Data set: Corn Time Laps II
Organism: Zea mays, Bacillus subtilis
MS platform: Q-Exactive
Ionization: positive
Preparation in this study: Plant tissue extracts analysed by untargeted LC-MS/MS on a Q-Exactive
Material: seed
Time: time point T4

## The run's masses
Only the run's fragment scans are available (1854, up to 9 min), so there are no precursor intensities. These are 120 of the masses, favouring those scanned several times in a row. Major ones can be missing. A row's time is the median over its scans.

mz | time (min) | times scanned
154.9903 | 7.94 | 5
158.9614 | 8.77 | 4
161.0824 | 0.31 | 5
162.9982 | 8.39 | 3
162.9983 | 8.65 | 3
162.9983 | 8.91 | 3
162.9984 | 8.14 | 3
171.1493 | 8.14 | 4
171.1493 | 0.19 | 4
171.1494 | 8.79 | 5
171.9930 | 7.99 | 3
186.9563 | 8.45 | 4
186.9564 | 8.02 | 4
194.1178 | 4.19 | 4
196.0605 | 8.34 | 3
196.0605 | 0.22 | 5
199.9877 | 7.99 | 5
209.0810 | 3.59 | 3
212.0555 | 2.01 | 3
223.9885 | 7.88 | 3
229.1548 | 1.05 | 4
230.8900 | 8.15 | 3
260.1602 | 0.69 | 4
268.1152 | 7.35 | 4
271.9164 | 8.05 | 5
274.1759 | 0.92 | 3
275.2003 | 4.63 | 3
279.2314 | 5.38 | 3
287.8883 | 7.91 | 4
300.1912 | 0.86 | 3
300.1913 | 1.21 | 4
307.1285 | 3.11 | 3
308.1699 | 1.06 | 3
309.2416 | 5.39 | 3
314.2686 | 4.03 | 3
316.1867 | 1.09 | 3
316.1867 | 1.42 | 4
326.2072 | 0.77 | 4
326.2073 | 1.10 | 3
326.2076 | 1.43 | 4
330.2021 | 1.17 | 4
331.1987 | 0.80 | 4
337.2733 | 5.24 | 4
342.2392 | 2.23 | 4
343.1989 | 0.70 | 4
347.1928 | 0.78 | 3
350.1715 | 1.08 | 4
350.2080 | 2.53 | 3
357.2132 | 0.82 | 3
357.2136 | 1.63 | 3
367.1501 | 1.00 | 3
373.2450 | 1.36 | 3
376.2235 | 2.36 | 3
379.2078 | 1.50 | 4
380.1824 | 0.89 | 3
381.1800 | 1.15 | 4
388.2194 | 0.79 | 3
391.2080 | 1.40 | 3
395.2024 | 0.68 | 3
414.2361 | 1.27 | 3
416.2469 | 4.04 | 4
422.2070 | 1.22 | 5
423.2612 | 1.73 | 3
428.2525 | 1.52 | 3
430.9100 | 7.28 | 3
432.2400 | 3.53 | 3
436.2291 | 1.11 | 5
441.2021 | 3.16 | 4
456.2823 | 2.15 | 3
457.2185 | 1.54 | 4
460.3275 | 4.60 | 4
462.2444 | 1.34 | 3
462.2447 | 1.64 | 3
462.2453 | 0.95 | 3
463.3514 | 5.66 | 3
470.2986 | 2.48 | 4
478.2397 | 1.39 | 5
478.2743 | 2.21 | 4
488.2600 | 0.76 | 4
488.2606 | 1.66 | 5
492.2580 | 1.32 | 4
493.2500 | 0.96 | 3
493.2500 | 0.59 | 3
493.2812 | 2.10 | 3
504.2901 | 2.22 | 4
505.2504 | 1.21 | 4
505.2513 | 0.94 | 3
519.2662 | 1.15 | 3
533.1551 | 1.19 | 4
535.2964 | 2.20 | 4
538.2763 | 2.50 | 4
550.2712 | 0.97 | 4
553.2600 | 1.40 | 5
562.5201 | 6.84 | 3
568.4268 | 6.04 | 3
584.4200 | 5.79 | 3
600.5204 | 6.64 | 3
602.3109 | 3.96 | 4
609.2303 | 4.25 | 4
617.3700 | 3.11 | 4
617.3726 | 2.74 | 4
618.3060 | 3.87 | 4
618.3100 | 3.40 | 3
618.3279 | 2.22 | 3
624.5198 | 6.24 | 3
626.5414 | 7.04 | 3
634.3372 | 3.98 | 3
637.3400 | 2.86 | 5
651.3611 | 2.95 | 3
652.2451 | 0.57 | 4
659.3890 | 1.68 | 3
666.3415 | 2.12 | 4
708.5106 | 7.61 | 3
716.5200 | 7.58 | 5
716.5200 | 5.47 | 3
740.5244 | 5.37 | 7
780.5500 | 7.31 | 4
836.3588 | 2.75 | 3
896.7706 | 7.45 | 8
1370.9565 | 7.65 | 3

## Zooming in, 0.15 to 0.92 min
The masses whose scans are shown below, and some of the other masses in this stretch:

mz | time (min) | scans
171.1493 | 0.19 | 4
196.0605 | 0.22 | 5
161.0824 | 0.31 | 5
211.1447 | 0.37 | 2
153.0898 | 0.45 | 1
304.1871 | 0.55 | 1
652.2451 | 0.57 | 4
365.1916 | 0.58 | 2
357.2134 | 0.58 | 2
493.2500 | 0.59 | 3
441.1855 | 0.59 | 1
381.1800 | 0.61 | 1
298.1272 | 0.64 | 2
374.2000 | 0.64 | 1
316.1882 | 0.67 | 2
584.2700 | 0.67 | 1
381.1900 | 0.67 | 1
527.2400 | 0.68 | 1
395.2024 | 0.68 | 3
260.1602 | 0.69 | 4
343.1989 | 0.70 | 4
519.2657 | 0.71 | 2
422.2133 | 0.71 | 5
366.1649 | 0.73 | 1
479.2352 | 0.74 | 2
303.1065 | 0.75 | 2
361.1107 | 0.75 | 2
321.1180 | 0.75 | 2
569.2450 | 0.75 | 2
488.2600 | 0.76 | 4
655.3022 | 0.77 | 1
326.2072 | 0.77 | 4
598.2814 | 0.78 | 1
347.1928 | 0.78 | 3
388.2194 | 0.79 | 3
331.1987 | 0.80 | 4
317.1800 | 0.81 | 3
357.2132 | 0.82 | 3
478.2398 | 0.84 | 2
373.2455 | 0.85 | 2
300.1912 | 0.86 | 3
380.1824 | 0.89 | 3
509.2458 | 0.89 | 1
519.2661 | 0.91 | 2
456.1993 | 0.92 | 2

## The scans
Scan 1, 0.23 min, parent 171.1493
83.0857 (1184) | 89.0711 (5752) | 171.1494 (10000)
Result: Ion C9H19N2O+, likely [M+H]+ of C9H18N2O; structure open.
Fragment ions:
83.0857: C6H11+
89.0711: C3H9N2O+
171.1494: C9H19N2O+ precursor
Ranked candidates for C9H18N2O [M+H]+:
3-Cyclohexyl-1,1-dimethylurea, CN(C)C(=O)NC1CCCCC1, p=25%
1-Cyclohexyl-3-ethylurea, CCNC(=O)NC1CCCCC1, p=5%
other, p=70%

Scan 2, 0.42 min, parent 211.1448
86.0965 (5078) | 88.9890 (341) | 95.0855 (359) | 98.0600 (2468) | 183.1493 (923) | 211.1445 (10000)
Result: Ion C11H19N2O2+, likely [M+H]+ of C11H18N2O2; structure open.
Fragment ions:
86.0965: C5H12N+
95.0855: C7H11+
98.0600: C5H8NO+
183.1493: C10H19N2O+
211.1445: C11H19N2O2+ precursor

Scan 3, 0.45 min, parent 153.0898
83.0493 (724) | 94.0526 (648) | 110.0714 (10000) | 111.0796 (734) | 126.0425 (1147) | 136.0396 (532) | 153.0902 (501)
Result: Ion C9H13O2+, likely [M+H]+ of C9H12O2; structure open.

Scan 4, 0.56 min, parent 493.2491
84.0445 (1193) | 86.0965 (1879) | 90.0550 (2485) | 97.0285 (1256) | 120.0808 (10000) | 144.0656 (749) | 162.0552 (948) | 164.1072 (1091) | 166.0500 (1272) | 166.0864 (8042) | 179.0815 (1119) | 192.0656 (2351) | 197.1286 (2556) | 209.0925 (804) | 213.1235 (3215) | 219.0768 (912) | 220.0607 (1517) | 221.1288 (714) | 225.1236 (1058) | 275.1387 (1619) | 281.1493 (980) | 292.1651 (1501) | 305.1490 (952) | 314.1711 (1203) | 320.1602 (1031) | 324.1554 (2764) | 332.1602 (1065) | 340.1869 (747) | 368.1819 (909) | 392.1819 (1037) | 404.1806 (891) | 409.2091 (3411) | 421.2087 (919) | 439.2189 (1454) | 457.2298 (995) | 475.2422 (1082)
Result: Tentative composition C20H37N4O10+.
Fragment ions:
84.0445: C4H6NO+
86.0965: C5H12N+
90.0550: C3H8NO2+
97.0285: C5H5O2+
120.0808: C8H10N+
144.0656: C6H10NO3+
162.0552: C9H8NO2+
164.1072: C10H14NO+
166.0500: C8H8NO3+
166.0864: C9H12NO2+
179.0815: C9H11N2O2+
192.0656: C10H10NO3+
197.1286: C10H17N2O2+
209.0925: C10H13N2O3+
213.1235: C10H17N2O3+
219.0768: C11H11N2O3+
220.0607: C11H10NO4+
221.1288: C12H17N2O2+
225.1236: C11H17N2O3+
281.1493: C14H21N2O4+
314.1711: C14H24N3O5+
324.1554: C17H24O6+•
332.1602: C17H22N3O4+
340.1869: C16H26N3O5+
368.1819: C17H26N3O6+
392.1819: C19H26N3O6+
404.1806: C20H26N3O6+
439.2189: C20H31N4O7+
457.2298: C20H33N4O8+
475.2422: C20H35N4O9+

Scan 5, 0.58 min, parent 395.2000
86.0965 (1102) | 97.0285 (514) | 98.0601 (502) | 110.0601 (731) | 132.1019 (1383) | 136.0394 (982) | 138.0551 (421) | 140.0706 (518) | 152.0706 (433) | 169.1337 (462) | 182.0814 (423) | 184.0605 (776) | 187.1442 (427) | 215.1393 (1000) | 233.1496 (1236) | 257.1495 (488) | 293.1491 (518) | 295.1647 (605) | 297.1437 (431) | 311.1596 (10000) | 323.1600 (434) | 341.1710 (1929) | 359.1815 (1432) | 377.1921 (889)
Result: Ion C16H31N2O9+, likely [M+H]+ of C16H30N2O9; structure open. Likely class: Carboxylic acids and derivatives.
Fragment ions:
86.0965: C5H12N+
97.0285: C5H5O2+
98.0601: C5H8NO+
110.0601: C6H8NO+
132.1019: C6H14NO2+
136.0394: C7H6NO2+
138.0551: C7H8NO2+
140.0706: C7H10NO2+
152.0706: C8H10NO2+
169.1337: C9H17N2O+
182.0814: C9H12NO3+
184.0605: C8H10NO4+
187.1442: C9H19N2O2+
215.1393: C10H19N2O3+
233.1496: C10H21N2O4+
257.1495: C12H21N2O4+
293.1491: C15H21N2O4+
295.1647: C15H23N2O4+
297.1437: C14H21N2O5+
311.1596: C15H23N2O5+
323.1600: C16H23N2O5+
341.1710: C16H25N2O6+
359.1815: C16H27N2O7+
377.1921: C16H29N2O8+

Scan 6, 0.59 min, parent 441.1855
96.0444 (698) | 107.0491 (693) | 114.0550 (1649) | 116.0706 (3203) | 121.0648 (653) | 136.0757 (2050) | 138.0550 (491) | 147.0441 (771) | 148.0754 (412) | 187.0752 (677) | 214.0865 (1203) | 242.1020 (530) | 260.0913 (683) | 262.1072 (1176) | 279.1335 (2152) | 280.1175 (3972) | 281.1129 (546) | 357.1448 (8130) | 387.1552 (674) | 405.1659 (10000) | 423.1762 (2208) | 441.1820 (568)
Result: Ion C20H29N2O9+, likely [M+H]+ of C20H28N2O9; structure open.
Fragment ions:
96.0444: C5H6NO+
107.0491: C7H7O+
114.0550: C5H8NO2+
116.0706: C5H10NO2+
121.0648: C8H9O+
136.0757: C8H10NO+
138.0550: C7H8NO2+
147.0441: C9H7O2+
148.0754: C9H10NO+
187.0752: C12H11O2+
214.0865: C13H12NO2+
242.1020: C11H16NO5+
260.0913: C14H14NO4+
262.1072: C14H16NO4+
279.1335: C14H19N2O4+
280.1175: C14H18NO5+
281.1129: C13H17N2O5+
357.1448: C19H21N2O5+
387.1552: C20H23N2O6+
405.1659: C20H25N2O7+
423.1762: C20H27N2O8+
441.1820: C20H29N2O9+ precursor
Ranked candidates for C20H28N2O9 [M+H]+:
O=C(CNC(Cc1ccc(O)cc1)C(=O)N1CCCC1C(=O)O)C(O)C(O)C(O)CO (in silico), p=9%
O=C(O)C1CCCN1C(=O)C(Cc1ccc(O)cc1)NCC1(O)OC(CO)C(O)C1O (in silico), p=5%
other, p=86%

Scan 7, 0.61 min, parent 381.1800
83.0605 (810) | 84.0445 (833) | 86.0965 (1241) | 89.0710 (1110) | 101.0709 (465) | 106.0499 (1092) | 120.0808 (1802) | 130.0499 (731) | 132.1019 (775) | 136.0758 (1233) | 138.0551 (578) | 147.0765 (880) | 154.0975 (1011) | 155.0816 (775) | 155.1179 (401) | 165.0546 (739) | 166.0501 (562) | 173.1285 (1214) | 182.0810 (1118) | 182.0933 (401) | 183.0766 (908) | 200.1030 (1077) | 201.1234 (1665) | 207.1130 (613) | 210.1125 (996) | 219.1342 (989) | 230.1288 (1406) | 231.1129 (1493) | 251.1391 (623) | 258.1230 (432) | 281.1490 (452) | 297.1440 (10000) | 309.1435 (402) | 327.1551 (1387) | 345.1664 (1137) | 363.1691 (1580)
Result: Neutral losses: H2O to 363.1691. By mass alone: 154.0975 C7H12N3O+, 147.0765 C5H11N2O3+, 138.0551 C7H8NO2+, 136.0758 C8H10NO+, 130.0499 C5H8NO3+, 120.0808 C8H10N+, 106.0499 C3H8NO3+, 89.0710 C3H9N2O+, 86.0965 C5H12N+, 84.0445 C4H6NO+, 83.0605 C4H7N2+. Commonly read as 120.0808 (phenylalanine immonium), though other structures fit. Tentative formulas, best first: C14H29N4O6S+ 0.35. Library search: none.

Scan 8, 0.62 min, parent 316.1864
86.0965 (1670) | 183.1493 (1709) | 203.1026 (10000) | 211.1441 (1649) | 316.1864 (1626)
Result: [M+H]+ of C14H25N3O5; a weak lead is Ile-Pro-Ser, CCC(C)C(N)C(=O)N1CCCC1C(=O)NC(CO)C(=O)O or something close to it. Likely class: Polypeptides.
Fragment ions:
86.0965: C5H12N+
183.1493: C10H19N2O+
203.1026: C8H15N2O4+
211.1441: C11H19N2O2+
316.1864: C14H26N3O5+ precursor
Ranked candidates for C14H25N3O5 [M+H]+:
Ile-Pro-Ser, CCC(C)C(N)C(=O)N1CCCC1C(=O)NC(CO)C(=O)O, p=25%
Leu-Pro-Ser, CC(C)CC(N)C(=O)N1CCCC1C(=O)NC(CO)C(=O)O, p=20%
other, p=55%

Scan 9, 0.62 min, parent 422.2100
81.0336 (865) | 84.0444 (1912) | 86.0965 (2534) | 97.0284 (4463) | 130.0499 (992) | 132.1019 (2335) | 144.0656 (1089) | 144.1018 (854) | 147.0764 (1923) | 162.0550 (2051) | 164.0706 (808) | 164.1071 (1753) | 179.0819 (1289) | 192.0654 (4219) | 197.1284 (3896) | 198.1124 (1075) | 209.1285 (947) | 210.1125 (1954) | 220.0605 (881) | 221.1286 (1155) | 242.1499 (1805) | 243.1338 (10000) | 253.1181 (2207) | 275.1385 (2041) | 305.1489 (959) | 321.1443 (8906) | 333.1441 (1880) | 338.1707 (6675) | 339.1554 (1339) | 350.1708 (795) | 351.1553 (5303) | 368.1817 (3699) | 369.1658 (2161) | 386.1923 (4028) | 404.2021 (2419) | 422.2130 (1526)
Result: By mass alone: 147.0764 C5H11N2O3+, 144.0656 C6H10NO3+, 130.0499 C5H8NO3+, 86.0965 C5H12N+, 84.0444 C4H6NO+, 81.0336 C5H5O+. Commonly read as 86.0965 (leucine or isoleucine immonium), 84.0444 (glutamate or glutamine fragment), though other structures fit. No formula scored well. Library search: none.

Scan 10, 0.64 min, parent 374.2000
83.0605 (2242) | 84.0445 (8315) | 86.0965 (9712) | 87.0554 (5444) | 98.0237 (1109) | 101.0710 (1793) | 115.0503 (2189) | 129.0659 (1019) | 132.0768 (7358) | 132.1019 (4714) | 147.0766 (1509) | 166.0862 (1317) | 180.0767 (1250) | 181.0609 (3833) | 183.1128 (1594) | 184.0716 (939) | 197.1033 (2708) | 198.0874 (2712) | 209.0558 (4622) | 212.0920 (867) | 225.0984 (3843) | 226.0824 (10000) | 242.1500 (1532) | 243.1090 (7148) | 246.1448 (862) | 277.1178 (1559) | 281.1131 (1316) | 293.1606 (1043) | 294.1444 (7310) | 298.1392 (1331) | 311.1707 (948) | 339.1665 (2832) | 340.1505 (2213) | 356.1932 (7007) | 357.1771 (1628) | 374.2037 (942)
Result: By mass alone: 147.0766 C5H11N2O3+, 129.0659 C5H9N2O2+, 115.0503 C4H7N2O2+, 101.0710 C4H9N2O+, 98.0237 C4H4NO2+, 87.0554 C3H7N2O+, 86.0965 C5H12N+, 84.0445 C4H6NO+, 83.0605 C4H7N2+. Commonly read as 84.0445 (glutamate or glutamine fragment), though other structures fit. No formula scored well. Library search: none.

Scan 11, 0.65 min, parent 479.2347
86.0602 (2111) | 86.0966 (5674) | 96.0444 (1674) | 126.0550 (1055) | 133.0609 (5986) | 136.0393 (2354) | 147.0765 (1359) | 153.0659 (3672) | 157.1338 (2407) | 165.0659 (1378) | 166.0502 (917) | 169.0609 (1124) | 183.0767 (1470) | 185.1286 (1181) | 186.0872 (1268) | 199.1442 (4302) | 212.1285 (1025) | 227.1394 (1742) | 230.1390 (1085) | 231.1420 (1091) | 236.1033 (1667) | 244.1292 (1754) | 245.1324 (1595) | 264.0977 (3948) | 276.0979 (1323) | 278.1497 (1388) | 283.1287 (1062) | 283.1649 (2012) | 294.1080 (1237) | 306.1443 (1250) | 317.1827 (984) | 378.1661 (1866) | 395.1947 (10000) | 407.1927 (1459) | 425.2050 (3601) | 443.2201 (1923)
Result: Neutral losses: 3 H2O to 425.2050. By mass alone: 169.0609 C7H9N2O3+, 157.1338 C8H17N2O+, 147.0765 C5H11N2O3+, 126.0550 C6H8NO2+, 96.0444 C5H6NO+, 86.0966 C5H12N+, 86.0602 C4H8NO+. Commonly read as 86.0966 (leucine or isoleucine immonium), though other structures fit. Tentative formulas, best first: C19H35N4O10+ 0.15. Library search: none.

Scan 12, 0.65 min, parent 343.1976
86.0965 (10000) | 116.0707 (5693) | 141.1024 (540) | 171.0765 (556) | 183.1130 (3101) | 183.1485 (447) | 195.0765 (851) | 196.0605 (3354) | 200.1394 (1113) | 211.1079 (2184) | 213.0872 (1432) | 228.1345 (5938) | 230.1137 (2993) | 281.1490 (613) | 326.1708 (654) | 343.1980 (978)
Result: [M+H]+ of C15H26N4O5; a weak lead is Leu-Asn-Pro, CC(C)CC(N)C(=O)NC(CC(N)=O)C(=O)N1CCCC1C(=O)O or something close to it.
Fragment ions:
86.0965: C5H12N+
116.0707: C5H10NO2+
141.1024: C7H13N2O+
171.0765: C7H11N2O3+
183.1130: C9H15N2O2+
183.1485: C10H19N2O+
195.0765: C9H11N2O3+
196.0605: C9H10NO4+
200.1394: C9H18N3O2+
211.1079: C10H15N2O3+
213.0872: C9H13N2O4+
228.1345: C10H18N3O3+
230.1137: C9H16N3O4+
281.1490: C14H21N2O4+
326.1708: C15H24N3O5+
343.1980: C15H27N4O5+ precursor

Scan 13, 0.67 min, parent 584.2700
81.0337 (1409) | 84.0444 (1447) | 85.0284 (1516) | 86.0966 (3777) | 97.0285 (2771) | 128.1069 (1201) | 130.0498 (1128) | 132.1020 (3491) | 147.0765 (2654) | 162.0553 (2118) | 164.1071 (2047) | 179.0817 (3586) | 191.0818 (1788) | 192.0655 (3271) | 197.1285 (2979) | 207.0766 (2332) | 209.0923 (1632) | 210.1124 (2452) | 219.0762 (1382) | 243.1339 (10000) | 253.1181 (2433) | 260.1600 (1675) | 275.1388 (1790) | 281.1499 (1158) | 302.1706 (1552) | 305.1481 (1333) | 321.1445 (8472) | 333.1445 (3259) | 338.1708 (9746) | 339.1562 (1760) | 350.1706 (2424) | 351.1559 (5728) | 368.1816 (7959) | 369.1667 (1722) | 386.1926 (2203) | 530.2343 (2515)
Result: By mass alone: 147.0765 C5H11N2O3+, 130.0498 C5H8NO3+, 97.0285 C5H5O2+, 86.0966 C5H12N+, 85.0284 C4H5O2+, 84.0444 C4H6NO+, 81.0337 C5H5O+. Commonly read as 86.0966 (leucine or isoleucine immonium), though other structures fit. No formula scored well. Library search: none.

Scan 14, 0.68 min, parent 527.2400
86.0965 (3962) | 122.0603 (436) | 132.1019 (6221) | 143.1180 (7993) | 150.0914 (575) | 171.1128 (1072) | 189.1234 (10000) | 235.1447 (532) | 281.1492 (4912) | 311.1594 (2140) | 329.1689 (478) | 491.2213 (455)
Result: By mass alone: 143.1180 C7H15N2O+, 86.0965 C5H12N+. Commonly read as 86.0965 (leucine or isoleucine immonium), though other structures fit. Tentative formulas, best first: C28H35N2O8+ 0.10. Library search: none.

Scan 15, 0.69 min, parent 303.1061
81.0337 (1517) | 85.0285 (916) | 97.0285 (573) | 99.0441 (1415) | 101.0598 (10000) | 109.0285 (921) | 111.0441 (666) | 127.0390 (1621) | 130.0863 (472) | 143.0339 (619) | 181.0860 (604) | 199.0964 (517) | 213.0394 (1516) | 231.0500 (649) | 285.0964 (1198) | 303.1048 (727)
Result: Tentative composition C13H19O8+. Another ion of the same compound would help confirm this.
Fragment ions:
81.0337: C5H5O+
85.0285: C4H5O2+
97.0285: C5H5O2+
99.0441: C5H7O2+
101.0598: C5H9O2+
109.0285: C6H5O2+
111.0441: C6H7O2+
127.0390: C6H7O3+
143.0339: C6H7O4+
181.0860: C10H13O3+
199.0964: C10H15O4+
213.0394: C9H9O6+
231.0500: C9H11O7+
285.0964: C13H17O7+
303.1048: C13H19O8+ precursor

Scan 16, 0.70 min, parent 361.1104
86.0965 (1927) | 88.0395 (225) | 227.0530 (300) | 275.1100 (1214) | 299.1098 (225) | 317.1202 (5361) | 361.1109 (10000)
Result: Neutral losses: CO2 to 317.1202, C3H2O3 to 275.1100. By mass alone: 86.0965 C5H12N+. Commonly read as 86.0965 (leucine or isoleucine immonium), though other structures fit. No formula scored well. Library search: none.

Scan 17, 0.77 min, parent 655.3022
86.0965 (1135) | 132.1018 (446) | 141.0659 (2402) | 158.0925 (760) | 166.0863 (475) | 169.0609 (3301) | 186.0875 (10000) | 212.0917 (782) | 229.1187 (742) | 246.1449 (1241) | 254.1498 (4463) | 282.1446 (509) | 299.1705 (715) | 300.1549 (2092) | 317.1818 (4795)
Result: By mass alone: 169.0609 C7H9N2O3+, 141.0659 C6H9N2O2+, 86.0965 C5H12N+. Tentative formulas, best first: C26H47N4O15+ 0.11. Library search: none.

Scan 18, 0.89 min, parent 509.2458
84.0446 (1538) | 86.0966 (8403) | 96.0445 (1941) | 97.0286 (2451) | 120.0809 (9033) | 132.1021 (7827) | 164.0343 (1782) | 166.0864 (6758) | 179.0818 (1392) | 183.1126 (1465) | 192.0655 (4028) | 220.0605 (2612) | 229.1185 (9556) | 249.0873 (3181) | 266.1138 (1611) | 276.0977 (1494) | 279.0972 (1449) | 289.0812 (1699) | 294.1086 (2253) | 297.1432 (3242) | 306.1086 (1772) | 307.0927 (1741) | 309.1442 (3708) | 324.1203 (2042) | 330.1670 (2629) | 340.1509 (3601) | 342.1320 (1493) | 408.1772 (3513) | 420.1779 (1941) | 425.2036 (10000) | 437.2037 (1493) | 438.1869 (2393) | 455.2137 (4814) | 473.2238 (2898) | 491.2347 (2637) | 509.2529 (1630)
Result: Tentative composition C20H37N4O11+. A better scan would help confirm this.
Fragment ions:
84.0446: C4H6NO+
86.0966: C5H12N+
96.0445: C5H6NO+
97.0286: C5H5O2+
120.0809: C8H10N+
132.1021: C6H14NO2+
164.0343: C8H6NO3+
166.0864: C9H12NO2+
179.0818: C9H11N2O2+
183.1126: C9H15N2O2+
192.0655: C10H10NO3+
220.0605: C11H10NO4+
229.1185: C10H17N2O4+
249.0873: C12H13N2O4+
266.1138: C12H16N3O4+
276.0977: C13H14N3O4+
279.0972: C13H15N2O5+
297.1432: C14H21N2O5+
330.1670: C14H24N3O6+
340.1509: C17H24O7+•
342.1320: C16H22O8+•
408.1772: C19H26N3O7+
420.1779: C20H26N3O7+
438.1869: C20H28N3O8+
455.2137: C20H31N4O8+
473.2238: C20H33N4O9+
491.2347: C20H35N4O10+

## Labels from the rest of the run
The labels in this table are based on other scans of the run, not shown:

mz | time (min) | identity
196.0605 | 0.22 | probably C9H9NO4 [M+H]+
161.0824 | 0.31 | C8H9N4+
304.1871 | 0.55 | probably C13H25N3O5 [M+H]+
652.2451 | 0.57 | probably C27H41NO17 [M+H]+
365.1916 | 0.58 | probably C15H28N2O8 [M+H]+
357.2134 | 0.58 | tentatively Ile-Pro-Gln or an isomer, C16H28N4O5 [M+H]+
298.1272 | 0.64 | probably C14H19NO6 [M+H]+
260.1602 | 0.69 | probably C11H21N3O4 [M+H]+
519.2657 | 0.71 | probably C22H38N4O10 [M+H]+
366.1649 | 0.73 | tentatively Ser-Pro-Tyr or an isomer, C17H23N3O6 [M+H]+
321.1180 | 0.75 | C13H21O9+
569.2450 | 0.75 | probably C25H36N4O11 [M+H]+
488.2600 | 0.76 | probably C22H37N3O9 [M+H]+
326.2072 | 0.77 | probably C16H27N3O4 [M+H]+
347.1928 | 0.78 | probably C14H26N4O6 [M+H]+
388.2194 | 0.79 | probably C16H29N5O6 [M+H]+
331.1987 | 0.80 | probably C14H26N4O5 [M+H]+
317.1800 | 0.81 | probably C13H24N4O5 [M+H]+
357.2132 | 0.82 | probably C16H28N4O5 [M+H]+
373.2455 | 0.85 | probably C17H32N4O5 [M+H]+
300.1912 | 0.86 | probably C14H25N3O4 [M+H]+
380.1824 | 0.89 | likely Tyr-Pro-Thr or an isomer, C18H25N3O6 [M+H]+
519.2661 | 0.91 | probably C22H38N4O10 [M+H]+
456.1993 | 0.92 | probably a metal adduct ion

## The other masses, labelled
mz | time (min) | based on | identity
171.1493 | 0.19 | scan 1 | probably C9H18N2O [M+H]+
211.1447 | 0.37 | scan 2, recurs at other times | probably C11H18N2O2 [M+H]+ (perhaps background, or a peak's tail)
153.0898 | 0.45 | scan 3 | probably C9H12O2 [M+H]+
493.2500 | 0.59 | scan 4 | tentatively C20H37N4O10+
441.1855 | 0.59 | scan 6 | probably C20H28N2O9 [M+H]+
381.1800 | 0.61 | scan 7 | unknown
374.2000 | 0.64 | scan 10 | unknown
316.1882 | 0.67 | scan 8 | tentatively Ile-Pro-Ser or an isomer, C14H25N3O5 [M+H]+
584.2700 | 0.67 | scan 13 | unknown
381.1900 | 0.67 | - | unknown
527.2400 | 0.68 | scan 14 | unknown
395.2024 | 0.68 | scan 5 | probably C16H30N2O9 [M+H]+
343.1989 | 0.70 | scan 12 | tentatively Leu-Asn-Pro or an isomer, C15H26N4O5 [M+H]+
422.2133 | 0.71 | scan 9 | unknown
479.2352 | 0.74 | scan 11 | unknown
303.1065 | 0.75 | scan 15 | tentatively C13H19O8+
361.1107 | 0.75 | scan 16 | unknown
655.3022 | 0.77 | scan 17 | unknown
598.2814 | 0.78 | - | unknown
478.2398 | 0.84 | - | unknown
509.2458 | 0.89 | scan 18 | tentatively C20H37N4O11+